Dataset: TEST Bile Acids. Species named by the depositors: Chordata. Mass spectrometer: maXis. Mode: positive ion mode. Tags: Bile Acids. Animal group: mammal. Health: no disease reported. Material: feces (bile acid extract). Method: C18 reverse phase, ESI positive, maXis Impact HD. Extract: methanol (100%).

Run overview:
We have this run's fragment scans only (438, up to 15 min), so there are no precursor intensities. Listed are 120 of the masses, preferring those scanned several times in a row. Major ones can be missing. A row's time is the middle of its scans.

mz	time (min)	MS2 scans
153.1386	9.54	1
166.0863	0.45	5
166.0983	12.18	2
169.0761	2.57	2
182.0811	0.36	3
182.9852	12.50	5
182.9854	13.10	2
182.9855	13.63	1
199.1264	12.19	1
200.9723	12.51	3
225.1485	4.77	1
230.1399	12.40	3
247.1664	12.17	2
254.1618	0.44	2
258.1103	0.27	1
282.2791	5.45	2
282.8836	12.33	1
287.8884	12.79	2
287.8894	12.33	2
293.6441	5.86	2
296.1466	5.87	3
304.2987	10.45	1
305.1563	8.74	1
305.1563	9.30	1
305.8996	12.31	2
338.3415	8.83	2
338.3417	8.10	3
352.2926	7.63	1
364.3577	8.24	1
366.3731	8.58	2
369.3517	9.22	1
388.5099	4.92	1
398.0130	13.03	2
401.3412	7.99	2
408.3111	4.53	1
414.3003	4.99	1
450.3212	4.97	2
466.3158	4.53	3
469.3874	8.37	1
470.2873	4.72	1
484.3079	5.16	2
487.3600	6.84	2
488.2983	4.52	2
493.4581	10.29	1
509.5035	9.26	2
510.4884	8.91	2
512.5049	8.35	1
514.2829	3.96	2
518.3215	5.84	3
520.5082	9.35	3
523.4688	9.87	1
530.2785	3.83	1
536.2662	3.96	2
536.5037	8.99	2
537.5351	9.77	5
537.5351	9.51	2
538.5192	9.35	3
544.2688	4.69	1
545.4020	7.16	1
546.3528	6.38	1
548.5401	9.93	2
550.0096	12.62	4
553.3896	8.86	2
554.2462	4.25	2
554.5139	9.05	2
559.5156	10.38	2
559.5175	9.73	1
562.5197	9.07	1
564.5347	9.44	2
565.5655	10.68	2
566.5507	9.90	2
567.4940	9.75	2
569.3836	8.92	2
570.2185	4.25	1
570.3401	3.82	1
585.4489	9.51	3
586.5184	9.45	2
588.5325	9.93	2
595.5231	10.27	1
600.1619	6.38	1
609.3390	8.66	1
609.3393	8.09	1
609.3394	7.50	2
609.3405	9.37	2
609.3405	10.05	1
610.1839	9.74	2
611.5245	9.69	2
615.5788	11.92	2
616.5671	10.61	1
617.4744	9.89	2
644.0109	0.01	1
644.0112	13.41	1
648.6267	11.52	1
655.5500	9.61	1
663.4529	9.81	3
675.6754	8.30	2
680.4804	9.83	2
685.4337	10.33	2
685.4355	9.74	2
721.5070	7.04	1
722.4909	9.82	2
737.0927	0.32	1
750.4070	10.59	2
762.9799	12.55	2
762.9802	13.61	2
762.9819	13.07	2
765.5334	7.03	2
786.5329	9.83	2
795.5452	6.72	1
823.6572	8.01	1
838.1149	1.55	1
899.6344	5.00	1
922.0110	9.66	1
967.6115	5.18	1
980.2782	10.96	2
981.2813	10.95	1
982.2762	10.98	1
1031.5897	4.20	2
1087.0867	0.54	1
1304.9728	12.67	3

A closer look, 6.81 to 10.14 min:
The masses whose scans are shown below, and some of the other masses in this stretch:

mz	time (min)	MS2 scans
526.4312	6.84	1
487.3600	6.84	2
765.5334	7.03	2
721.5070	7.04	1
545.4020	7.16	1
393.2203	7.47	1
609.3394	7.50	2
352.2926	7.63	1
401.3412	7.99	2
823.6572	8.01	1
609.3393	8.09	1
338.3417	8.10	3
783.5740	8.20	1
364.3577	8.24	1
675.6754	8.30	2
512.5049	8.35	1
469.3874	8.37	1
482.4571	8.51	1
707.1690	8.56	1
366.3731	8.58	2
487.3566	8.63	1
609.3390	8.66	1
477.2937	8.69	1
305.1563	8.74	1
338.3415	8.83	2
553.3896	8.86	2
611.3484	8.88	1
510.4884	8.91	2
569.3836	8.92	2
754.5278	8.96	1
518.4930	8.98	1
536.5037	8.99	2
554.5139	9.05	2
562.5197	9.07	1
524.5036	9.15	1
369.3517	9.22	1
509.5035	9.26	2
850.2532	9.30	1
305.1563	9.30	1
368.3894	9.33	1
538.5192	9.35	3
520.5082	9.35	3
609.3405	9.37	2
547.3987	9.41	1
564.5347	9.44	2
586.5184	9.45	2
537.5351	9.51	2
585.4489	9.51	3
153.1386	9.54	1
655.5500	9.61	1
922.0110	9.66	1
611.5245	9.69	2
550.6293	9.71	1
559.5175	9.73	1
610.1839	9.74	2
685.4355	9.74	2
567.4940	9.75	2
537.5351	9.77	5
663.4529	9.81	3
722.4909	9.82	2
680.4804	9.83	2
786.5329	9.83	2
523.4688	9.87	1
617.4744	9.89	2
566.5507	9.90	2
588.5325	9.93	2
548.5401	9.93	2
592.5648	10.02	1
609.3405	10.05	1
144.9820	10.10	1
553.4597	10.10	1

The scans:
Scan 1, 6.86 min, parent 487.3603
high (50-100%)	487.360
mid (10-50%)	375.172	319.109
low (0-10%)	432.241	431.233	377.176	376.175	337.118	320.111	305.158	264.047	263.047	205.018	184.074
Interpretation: Best ion formula, uncertain: C25H52NaO7+. Another ion of the same compound would help confirm this.

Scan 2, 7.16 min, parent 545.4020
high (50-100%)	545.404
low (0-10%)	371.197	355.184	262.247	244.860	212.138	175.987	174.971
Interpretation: Best ion formula, uncertain: C28H58NaO8+. Another ion of the same compound would help confirm this.

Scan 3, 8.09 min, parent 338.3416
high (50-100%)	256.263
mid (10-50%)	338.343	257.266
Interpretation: Likely N-cyclohexylhexadecanamide, CCCCCCCCCCCCCCCC(=O)NC1CCCCC1 or a close isomer (C22H43NO, [M+H]+). Confidence 0.75. Likely class: Fatty Acyls.
Peak formulas, by exact mass: 256.263 C16H34NO+; 338.343 C22H44NO+ precursor

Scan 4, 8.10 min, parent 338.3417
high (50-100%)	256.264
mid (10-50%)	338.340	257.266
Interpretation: Likely formula C22H43NO ([M+H]+, ion C22H44NO+). Confidence 0.90. Likely class: Fatty Acyls. This scan alone may not settle the call.
Peak formulas, by exact mass: 256.264 C16H34NO+; 338.340 C22H44NO+ precursor

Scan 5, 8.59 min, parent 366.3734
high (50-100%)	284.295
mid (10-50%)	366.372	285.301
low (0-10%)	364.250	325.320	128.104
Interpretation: Best ion formula, uncertain: C24H48NO+. Confidence 0.56.
Peak formulas, by exact mass: 284.295 C18H38NO+; 366.372 C24H48NO+ precursor

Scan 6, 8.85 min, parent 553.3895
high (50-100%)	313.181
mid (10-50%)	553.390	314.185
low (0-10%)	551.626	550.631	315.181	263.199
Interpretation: Likely formula C30H58O5S ([M+Na]+, ion C30H58NaO5S+). Confidence 0.71.
Peak formulas, by exact mass: 263.199 C15H28NaO2+; 313.181 C15H30NaO3S+; 553.390 C30H58NaO5S+ precursor
Chance of each structure for C30H58O5S [M+Na]+: 37% Didodecyl 3,3'-sulphinylbispropionate, CCCCCCCCCCCCOC(=O)CC[S+]([O-])CCC(=O)OCCCCCCCCCCCC; 63% other

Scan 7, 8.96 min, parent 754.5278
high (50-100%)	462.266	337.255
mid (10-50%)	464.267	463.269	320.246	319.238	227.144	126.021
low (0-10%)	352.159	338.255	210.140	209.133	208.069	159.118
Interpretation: Likely formula C42H75NO8S ([M+H]+, ion C42H76NO8S+). Confidence 0.80.
Peak formulas, by exact mass: 159.118 C12H15+; 209.133 C16H17+; 227.144 C16H19O+; 352.159 C18H26NO4S+; 464.267 C22H42NO7S+
Chance of each structure for C42H75NO8S [M+H]+: 16% CCCCCCCCCCCCCCCC(=O)OC1CCC2(C)C(C1)CC(O)C1C2CC(O)C2(C)C(C(C)CCC(=O)NCCS(=O)(=O)O)CCC12 (in silico); 3% CCCCCCCCCCCCCCCC(=O)OC1CC2CC(O)CCC2(C)C2CC(O)C3(C)C(C(C)CCC(=O)NCCS(=O)(=O)O)CCC3C12 (in silico); 81% other

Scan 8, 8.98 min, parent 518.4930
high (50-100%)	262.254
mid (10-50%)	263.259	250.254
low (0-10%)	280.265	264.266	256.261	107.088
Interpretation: A weak lead: Cer 34:2;O2, C34H65NO3, [M+H-H2O]+. This scan alone may not settle the call. Confidence 0.61.
Peak formulas, by exact mass: 262.254 C18H32N+

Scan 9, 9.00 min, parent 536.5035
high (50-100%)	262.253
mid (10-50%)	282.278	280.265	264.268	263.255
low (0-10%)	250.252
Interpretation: Elutes with scan 8, and the two masses fit one molecule, C34H65NO3, as [M+H-H2O]+ there and [M+H]+ here. A weak lead: Cer 34:2;O2, C34H65NO3, [M+H]+. Confidence 0.54.
Peak formulas, by exact mass: 250.252 C17H32N+; 262.253 C18H32N+; 282.278 C18H36NO+

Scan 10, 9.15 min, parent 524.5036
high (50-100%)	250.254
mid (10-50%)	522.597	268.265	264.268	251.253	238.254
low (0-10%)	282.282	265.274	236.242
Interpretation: Tentative formulas, best first: C33H66NO3+, score 0.22. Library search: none.

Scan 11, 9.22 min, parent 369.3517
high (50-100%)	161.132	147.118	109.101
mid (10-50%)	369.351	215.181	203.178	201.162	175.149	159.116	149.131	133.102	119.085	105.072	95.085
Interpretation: Composition C27H45+; not identified further. This scan alone may not settle the call.

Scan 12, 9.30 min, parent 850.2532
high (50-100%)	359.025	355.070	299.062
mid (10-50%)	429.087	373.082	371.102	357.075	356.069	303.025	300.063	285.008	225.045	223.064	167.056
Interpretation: Likely siloxane background ion. Confidence 0.95.

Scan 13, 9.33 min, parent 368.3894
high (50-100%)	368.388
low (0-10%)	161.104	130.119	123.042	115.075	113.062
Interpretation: Best ion formula, uncertain: C24H50NO+. This scan alone may not settle the call.

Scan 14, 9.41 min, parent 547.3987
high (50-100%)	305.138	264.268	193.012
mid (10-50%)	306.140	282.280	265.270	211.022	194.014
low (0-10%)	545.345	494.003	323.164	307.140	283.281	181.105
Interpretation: Likely formula C33H54O6 ([M+H]+, ion C33H55O6+).

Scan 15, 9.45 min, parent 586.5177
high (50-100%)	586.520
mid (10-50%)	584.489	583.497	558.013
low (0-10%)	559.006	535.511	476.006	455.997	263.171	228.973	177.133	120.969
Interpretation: Composition C36H69NNaO3+; not identified further. Another ion of the same compound would help confirm this.

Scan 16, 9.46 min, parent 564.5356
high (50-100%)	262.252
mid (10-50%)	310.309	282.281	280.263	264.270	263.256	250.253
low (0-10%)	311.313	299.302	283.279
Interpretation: Likely formula C36H69NO3 ([M+H]+, ion C36H70NO3+). This scan alone may not settle the call. Confidence 0.75.
Peak formulas, by exact mass: 250.253 C17H32N+; 262.252 C18H32N+; 280.263 C18H34NO+

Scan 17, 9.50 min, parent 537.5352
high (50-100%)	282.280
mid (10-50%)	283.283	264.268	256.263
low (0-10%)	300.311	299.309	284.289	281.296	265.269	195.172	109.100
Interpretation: Tentatively N-[2-(hexadecanoylamino)ethyl]hexadecanamide, CCCCCCCCCCCCCCCC(=O)NCCNC(=O)CCCCCCCCCCCCCCC or a related isomer (C34H68N2O2, [M+H]+). Confidence 0.62. Likely class: Fatty Acyls. This scan alone may not settle the call.
Peak formulas, by exact mass: 256.263 C16H34NO+; 264.268 C18H34N+; 281.296 C18H37N2+; 282.280 C18H36NO+

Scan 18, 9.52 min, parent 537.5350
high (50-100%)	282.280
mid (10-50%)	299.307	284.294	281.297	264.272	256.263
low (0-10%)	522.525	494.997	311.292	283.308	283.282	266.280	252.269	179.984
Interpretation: Likely formula C34H68N2O2 ([M+H]+, ion C34H69N2O2+). This scan alone may not settle the call. Confidence 0.74.
Peak formulas, by exact mass: 252.269 C17H34N+; 256.263 C16H34NO+; 282.280 C18H36NO+; 284.294 C18H38NO+
Chance of each structure for C34H68N2O2 [M+H]+: 28% N-[2-(hexadecanoylamino)ethyl]hexadecanamide, CCCCCCCCCCCCCCCC(=O)NCCNC(=O)CCCCCCCCCCCCCCC; 4% 2-hexyl-N-[2-(2-hexyldecanoylamino)ethyl]decanamide, CCCCCCCCC(CCCCCC)C(=O)NCCNC(=O)C(CCCCCC)CCCCCCCC; 68% other

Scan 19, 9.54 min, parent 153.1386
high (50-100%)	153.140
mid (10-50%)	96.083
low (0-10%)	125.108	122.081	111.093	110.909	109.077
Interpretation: Composition C9H17N2+; not identified further. This scan alone may not settle the call.

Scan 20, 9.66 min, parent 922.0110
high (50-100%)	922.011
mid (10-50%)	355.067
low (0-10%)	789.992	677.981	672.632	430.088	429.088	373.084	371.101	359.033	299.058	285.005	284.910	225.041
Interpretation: Likely siloxane background ion. This scan alone may not settle the call. Confidence 0.93.

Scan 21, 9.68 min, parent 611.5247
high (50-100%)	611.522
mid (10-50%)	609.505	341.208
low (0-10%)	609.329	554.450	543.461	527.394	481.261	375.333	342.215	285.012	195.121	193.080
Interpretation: Likely siloxane background ion. This scan alone may not settle the call. Confidence 0.91.

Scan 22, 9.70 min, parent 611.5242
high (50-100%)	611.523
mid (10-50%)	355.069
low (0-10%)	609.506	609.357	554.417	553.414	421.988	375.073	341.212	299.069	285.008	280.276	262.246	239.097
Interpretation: Likely siloxane background ion. This scan alone may not settle the call. Confidence 0.89.

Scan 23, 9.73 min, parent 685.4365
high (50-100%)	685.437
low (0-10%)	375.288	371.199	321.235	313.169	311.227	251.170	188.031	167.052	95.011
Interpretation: Best ion formula, uncertain: C42H63NaO4P+. Another ion of the same compound would help confirm this.

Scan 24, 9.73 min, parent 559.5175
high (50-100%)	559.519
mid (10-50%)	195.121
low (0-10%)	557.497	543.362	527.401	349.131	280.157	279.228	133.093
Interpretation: Composition C34H68N2NaO2+; not identified further. Another ion of the same compound would help confirm this.

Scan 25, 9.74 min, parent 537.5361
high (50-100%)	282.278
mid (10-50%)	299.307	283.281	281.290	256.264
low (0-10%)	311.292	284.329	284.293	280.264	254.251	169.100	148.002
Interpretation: Composition C34H69N2O2+; not identified further. This scan alone may not settle the call.

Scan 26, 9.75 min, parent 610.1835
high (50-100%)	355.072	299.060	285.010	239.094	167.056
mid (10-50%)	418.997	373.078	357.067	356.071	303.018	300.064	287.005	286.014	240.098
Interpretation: Likely siloxane background ion. Confidence 0.95.

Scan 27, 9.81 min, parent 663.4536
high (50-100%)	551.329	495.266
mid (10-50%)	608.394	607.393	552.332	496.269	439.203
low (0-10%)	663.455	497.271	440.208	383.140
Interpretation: Putatively Tris(2,4-di-tert-butylphenyl)phosphate (C42H63O4P, [M+H]+): CC(C)(C)c1ccc(OP(=O)(Oc2ccc(C(C)(C)C)cc2C(C)(C)C)Oc2ccc(C(C)(C)C)cc2C(C)(C)C)c(C(C)(C)C)c1. Belongs to Organic acids and derivatives / Organic phosphoric acids and derivatives.
Peak formulas, by exact mass: 383.140 C22H24O4P+; 439.203 C26H32O4P+; 495.266 C30H40O4P+; 551.329 C34H48O4P+; 607.393 C38H56O4P+; 663.455 C42H64O4P+ precursor

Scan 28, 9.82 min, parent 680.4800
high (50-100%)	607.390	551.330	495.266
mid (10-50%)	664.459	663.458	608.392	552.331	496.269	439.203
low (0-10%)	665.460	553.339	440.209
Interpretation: Comes out with scan 27, and together they fit one molecule, C42H63O4P, as [M+H]+ there and [M+NH4]+ here. Likely Tris(2,4-di-tert-butylphenyl)phosphate, CC(C)(C)c1ccc(OP(=O)(Oc2ccc(C(C)(C)C)cc2C(C)(C)C)Oc2ccc(C(C)(C)C)cc2C(C)(C)C)c(C(C)(C)C)c1 (C42H63O4P, [M+NH4]+). Confidence 0.80. Likely class: Organic phosphoric acids and derivatives.
Peak formulas, by exact mass: 439.203 C26H32O4P+; 495.266 C30H40O4P+; 551.330 C34H48O4P+; 607.390 C38H56O4P+
Chance of each structure for C42H63O4P [M+NH4]+: 80% Tris(2,4-di-tert-butylphenyl)phosphate, CC(C)(C)c1ccc(OP(=O)(Oc2ccc(C(C)(C)C)cc2C(C)(C)C)Oc2ccc(C(C)(C)C)cc2C(C)(C)C)c(C(C)(C)C)c1; 20% other

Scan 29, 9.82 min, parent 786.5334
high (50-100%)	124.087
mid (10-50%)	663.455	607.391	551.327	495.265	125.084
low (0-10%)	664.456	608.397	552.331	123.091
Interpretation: Small ions: 124.087 C6H10N3+, 123.091 C7H11N2+. No formula scored well. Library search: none.

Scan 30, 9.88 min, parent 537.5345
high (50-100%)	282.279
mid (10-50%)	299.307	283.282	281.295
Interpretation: Tentatively N-[2-(hexadecanoylamino)ethyl]hexadecanamide, CCCCCCCCCCCCCCCC(=O)NCCNC(=O)CCCCCCCCCCCCCCC or a related isomer (C34H68N2O2, [M+H]+). Confidence 0.55.
Peak formulas, by exact mass: 281.295 C18H37N2+; 282.279 C18H36NO+; 299.307 C18H39N2O+

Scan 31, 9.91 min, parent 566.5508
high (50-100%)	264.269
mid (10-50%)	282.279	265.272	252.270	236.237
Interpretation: ceramide; Cer 18:1;O2/18:0; C36H71NO3; [M+H]+. Double-bond positions are not determined.
Peak formulas, by exact mass: 236.237 C16H30N+; 264.269 C18H34N+; 282.279 C18H36NO+

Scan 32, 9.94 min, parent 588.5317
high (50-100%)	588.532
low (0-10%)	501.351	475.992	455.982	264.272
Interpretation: Elutes with scan 31, and together they fit one molecule, C36H71NO3, as [M+H]+ there and [M+Na]+ here. The ion is then C36H71NNaO3+.

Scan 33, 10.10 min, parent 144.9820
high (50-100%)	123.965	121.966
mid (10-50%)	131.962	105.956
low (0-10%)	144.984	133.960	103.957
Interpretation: Likely inorganic or metal-containing ion. Confidence 0.80.

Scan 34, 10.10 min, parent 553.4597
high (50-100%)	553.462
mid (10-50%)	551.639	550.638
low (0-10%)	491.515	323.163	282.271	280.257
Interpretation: Best ion formula, uncertain: C35H62NaO3+. Another ion of the same compound would help confirm this.

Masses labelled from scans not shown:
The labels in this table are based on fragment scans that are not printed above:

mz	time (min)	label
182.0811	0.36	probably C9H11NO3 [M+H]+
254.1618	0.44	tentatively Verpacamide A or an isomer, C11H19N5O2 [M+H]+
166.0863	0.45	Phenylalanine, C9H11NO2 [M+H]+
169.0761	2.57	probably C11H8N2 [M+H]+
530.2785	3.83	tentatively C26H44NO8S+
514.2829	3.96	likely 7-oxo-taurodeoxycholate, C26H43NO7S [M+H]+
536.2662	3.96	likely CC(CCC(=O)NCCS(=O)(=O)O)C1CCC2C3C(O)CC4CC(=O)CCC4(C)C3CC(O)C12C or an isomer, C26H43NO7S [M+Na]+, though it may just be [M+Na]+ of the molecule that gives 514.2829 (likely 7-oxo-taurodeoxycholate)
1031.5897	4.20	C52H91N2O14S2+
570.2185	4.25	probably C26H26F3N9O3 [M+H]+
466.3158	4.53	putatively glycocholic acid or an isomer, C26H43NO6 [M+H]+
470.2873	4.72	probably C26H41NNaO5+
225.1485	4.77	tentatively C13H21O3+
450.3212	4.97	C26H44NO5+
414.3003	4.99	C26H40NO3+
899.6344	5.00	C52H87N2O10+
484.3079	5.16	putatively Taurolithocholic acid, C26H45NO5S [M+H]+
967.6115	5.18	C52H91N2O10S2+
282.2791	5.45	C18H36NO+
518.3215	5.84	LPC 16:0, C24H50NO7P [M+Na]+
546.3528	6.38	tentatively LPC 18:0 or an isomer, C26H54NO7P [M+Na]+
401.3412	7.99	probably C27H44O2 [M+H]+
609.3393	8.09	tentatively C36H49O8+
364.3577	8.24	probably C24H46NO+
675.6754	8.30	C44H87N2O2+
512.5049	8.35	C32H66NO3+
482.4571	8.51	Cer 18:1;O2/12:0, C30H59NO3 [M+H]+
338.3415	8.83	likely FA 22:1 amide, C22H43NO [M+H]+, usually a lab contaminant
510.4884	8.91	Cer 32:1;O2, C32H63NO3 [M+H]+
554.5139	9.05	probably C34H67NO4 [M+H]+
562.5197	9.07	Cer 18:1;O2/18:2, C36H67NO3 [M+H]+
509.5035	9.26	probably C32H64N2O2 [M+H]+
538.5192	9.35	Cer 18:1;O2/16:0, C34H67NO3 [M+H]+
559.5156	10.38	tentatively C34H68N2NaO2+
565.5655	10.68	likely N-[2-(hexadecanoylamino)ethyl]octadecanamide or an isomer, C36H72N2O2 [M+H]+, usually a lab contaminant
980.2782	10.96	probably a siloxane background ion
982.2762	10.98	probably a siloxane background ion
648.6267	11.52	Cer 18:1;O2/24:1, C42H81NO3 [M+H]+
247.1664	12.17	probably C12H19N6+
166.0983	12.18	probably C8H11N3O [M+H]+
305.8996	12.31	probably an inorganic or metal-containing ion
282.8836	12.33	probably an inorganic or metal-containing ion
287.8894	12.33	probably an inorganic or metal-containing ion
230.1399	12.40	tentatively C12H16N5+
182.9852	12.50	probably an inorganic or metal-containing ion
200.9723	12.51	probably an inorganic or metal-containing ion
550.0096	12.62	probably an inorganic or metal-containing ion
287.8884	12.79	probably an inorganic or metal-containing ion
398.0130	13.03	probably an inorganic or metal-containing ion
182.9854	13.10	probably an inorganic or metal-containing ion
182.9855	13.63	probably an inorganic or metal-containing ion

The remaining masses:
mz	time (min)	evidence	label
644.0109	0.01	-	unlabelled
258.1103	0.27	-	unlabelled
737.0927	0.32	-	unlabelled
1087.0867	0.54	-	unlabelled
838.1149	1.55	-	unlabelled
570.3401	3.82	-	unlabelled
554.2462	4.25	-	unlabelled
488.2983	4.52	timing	probably [M+Na]+ of the molecule that gives 466.3158 (putatively glycocholic acid or an isomer)
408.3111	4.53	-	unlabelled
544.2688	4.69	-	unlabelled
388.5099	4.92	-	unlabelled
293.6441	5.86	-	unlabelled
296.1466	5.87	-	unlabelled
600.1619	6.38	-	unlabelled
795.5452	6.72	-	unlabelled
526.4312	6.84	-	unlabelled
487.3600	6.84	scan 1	tentatively C25H52NaO7+
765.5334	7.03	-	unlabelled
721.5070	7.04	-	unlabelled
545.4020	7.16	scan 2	tentatively C28H58NaO8+
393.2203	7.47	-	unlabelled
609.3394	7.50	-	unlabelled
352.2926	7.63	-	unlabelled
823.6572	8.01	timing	probably [2M+Na]+ of the molecule that gives 401.3412 (C27H44O2)
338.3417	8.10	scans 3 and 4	likely N-cyclohexylhexadecanamide or an isomer, C22H43NO [M+H]+, usually a lab contaminant
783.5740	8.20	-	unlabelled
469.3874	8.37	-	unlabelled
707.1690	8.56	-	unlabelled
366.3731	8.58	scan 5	tentatively C24H48NO+
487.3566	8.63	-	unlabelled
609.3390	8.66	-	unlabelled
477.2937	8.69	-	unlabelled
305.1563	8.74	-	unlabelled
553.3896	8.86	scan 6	probably C30H58O5S [M+Na]+
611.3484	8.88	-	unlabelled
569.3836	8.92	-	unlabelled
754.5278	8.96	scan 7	probably C42H75NO8S [M+H]+
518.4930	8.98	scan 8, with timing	probably [M+H-H2O]+ of the molecule that gives 536.5037 (tentatively Cer 34:2;O2)
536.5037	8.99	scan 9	tentatively Cer 34:2;O2, C34H65NO3 [M+H]+
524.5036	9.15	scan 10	unlabelled
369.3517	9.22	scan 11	probably C27H45+
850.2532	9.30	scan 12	probably a siloxane background ion
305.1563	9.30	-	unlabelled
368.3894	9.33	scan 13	tentatively C24H50NO+
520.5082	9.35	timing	probably [M+H-H2O]+ of the molecule that gives 538.5192 (Cer 18:1;O2/16:0)
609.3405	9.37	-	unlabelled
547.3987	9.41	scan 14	probably C33H54O6 [M+H]+
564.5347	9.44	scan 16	probably C36H69NO3 [M+H]+
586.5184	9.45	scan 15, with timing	probably [M+Na]+ of the molecule that gives 564.5347 (C36H69NO3)
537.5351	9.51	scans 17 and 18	tentatively N-[2-(hexadecanoylamino)ethyl]hexadecanamide or an isomer, C34H68N2O2 [M+H]+, usually a lab contaminant
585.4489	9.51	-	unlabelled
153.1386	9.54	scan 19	probably C9H17N2+
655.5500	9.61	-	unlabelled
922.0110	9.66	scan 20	probably a siloxane background ion
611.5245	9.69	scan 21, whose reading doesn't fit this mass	unlabelled
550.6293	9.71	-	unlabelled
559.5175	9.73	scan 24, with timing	probably [M+Na]+ of the molecule that gives 537.5351 (tentatively N-[2-(hexadecanoylamino)ethyl]hexadecanamide or an isomer), usually a lab contaminant
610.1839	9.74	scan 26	probably a siloxane background ion
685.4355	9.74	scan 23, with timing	probably [M+Na]+ of the molecule that gives 663.4529 (putatively Tris(2,4-di-tert-butylphenyl)phosphate), usually a lab contaminant
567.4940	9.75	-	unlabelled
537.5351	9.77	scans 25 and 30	tentatively N-[2-(hexadecanoylamino)ethyl]hexadecanamide or an isomer, C34H68N2O2 [M+H]+, usually a lab contaminant
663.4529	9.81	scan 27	putatively Tris(2,4-di-tert-butylphenyl)phosphate, C42H63O4P [M+H]+, usually a lab contaminant
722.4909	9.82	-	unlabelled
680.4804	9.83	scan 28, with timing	probably [M+NH4]+ of the molecule that gives 663.4529 (putatively Tris(2,4-di-tert-butylphenyl)phosphate), usually a lab contaminant
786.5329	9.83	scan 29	unlabelled
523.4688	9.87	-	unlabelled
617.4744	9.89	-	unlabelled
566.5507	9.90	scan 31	Cer 18:1;O2/18:0, C36H71NO3 [M+H]+
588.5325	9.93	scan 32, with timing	probably [M+Na]+ of the molecule that gives 566.5507 (Cer 18:1;O2/18:0)
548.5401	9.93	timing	probably [M+H-H2O]+ of the molecule that gives 566.5507 (Cer 18:1;O2/18:0)
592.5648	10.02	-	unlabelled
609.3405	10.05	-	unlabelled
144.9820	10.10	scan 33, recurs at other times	probably an inorganic or metal-containing ion (perhaps background, or a peak's tail)
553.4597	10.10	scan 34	tentatively C35H62NaO3+
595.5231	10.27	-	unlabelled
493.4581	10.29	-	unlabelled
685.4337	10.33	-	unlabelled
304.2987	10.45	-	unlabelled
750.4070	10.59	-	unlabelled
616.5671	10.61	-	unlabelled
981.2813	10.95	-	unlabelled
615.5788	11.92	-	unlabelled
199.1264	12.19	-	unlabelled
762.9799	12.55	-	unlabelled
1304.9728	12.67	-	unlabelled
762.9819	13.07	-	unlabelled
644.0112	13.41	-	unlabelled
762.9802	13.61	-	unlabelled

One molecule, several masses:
- At 4.53 min, 2 masses probably come from one molecule, putatively glycocholic acid or an isomer (C26H43NO6): 466.3158 [M+H]+ and 488.2983 [M+Na]+.
- At 7.99 min, 2 masses probably come from one molecule, C27H44O2: 401.3412 [M+H]+ and 823.6572 [2M+Na]+.
- At 8.99 min, 2 masses probably come from one molecule, tentatively Cer 34:2;O2 (C34H65NO3): 536.5037 [M+H]+ and 518.4930 [M+H-H2O]+.
- At 9.35 min, 2 masses probably come from one molecule, Cer 18:1;O2/16:0 (C34H67NO3): 538.5192 [M+H]+ and 520.5082 [M+H-H2O]+.
- At 9.44 min, 2 masses probably come from one molecule, C36H69NO3: 564.5347 [M+H]+ and 586.5184 [M+Na]+.
- At 9.77 min, 2 masses probably come from one molecule, tentatively N-[2-(hexadecanoylamino)ethyl]hexadecanamide or an isomer (C34H68N2O2), usually a lab contaminant: 537.5351 [M+H]+ and 559.5175 [M+Na]+.
- At 9.81 min, 3 masses probably come from one molecule, putatively Tris(2,4-di-tert-butylphenyl)phosphate (C42H63O4P), usually a lab contaminant: 663.4529 [M+H]+, 685.4355 [M+Na]+ and 680.4804 [M+NH4]+.
- At 9.90 min, 3 masses probably come from one molecule, Cer 18:1;O2/18:0 (C36H71NO3): 566.5507 [M+H]+, 588.5325 [M+Na]+ and 548.5401 [M+H-H2O]+.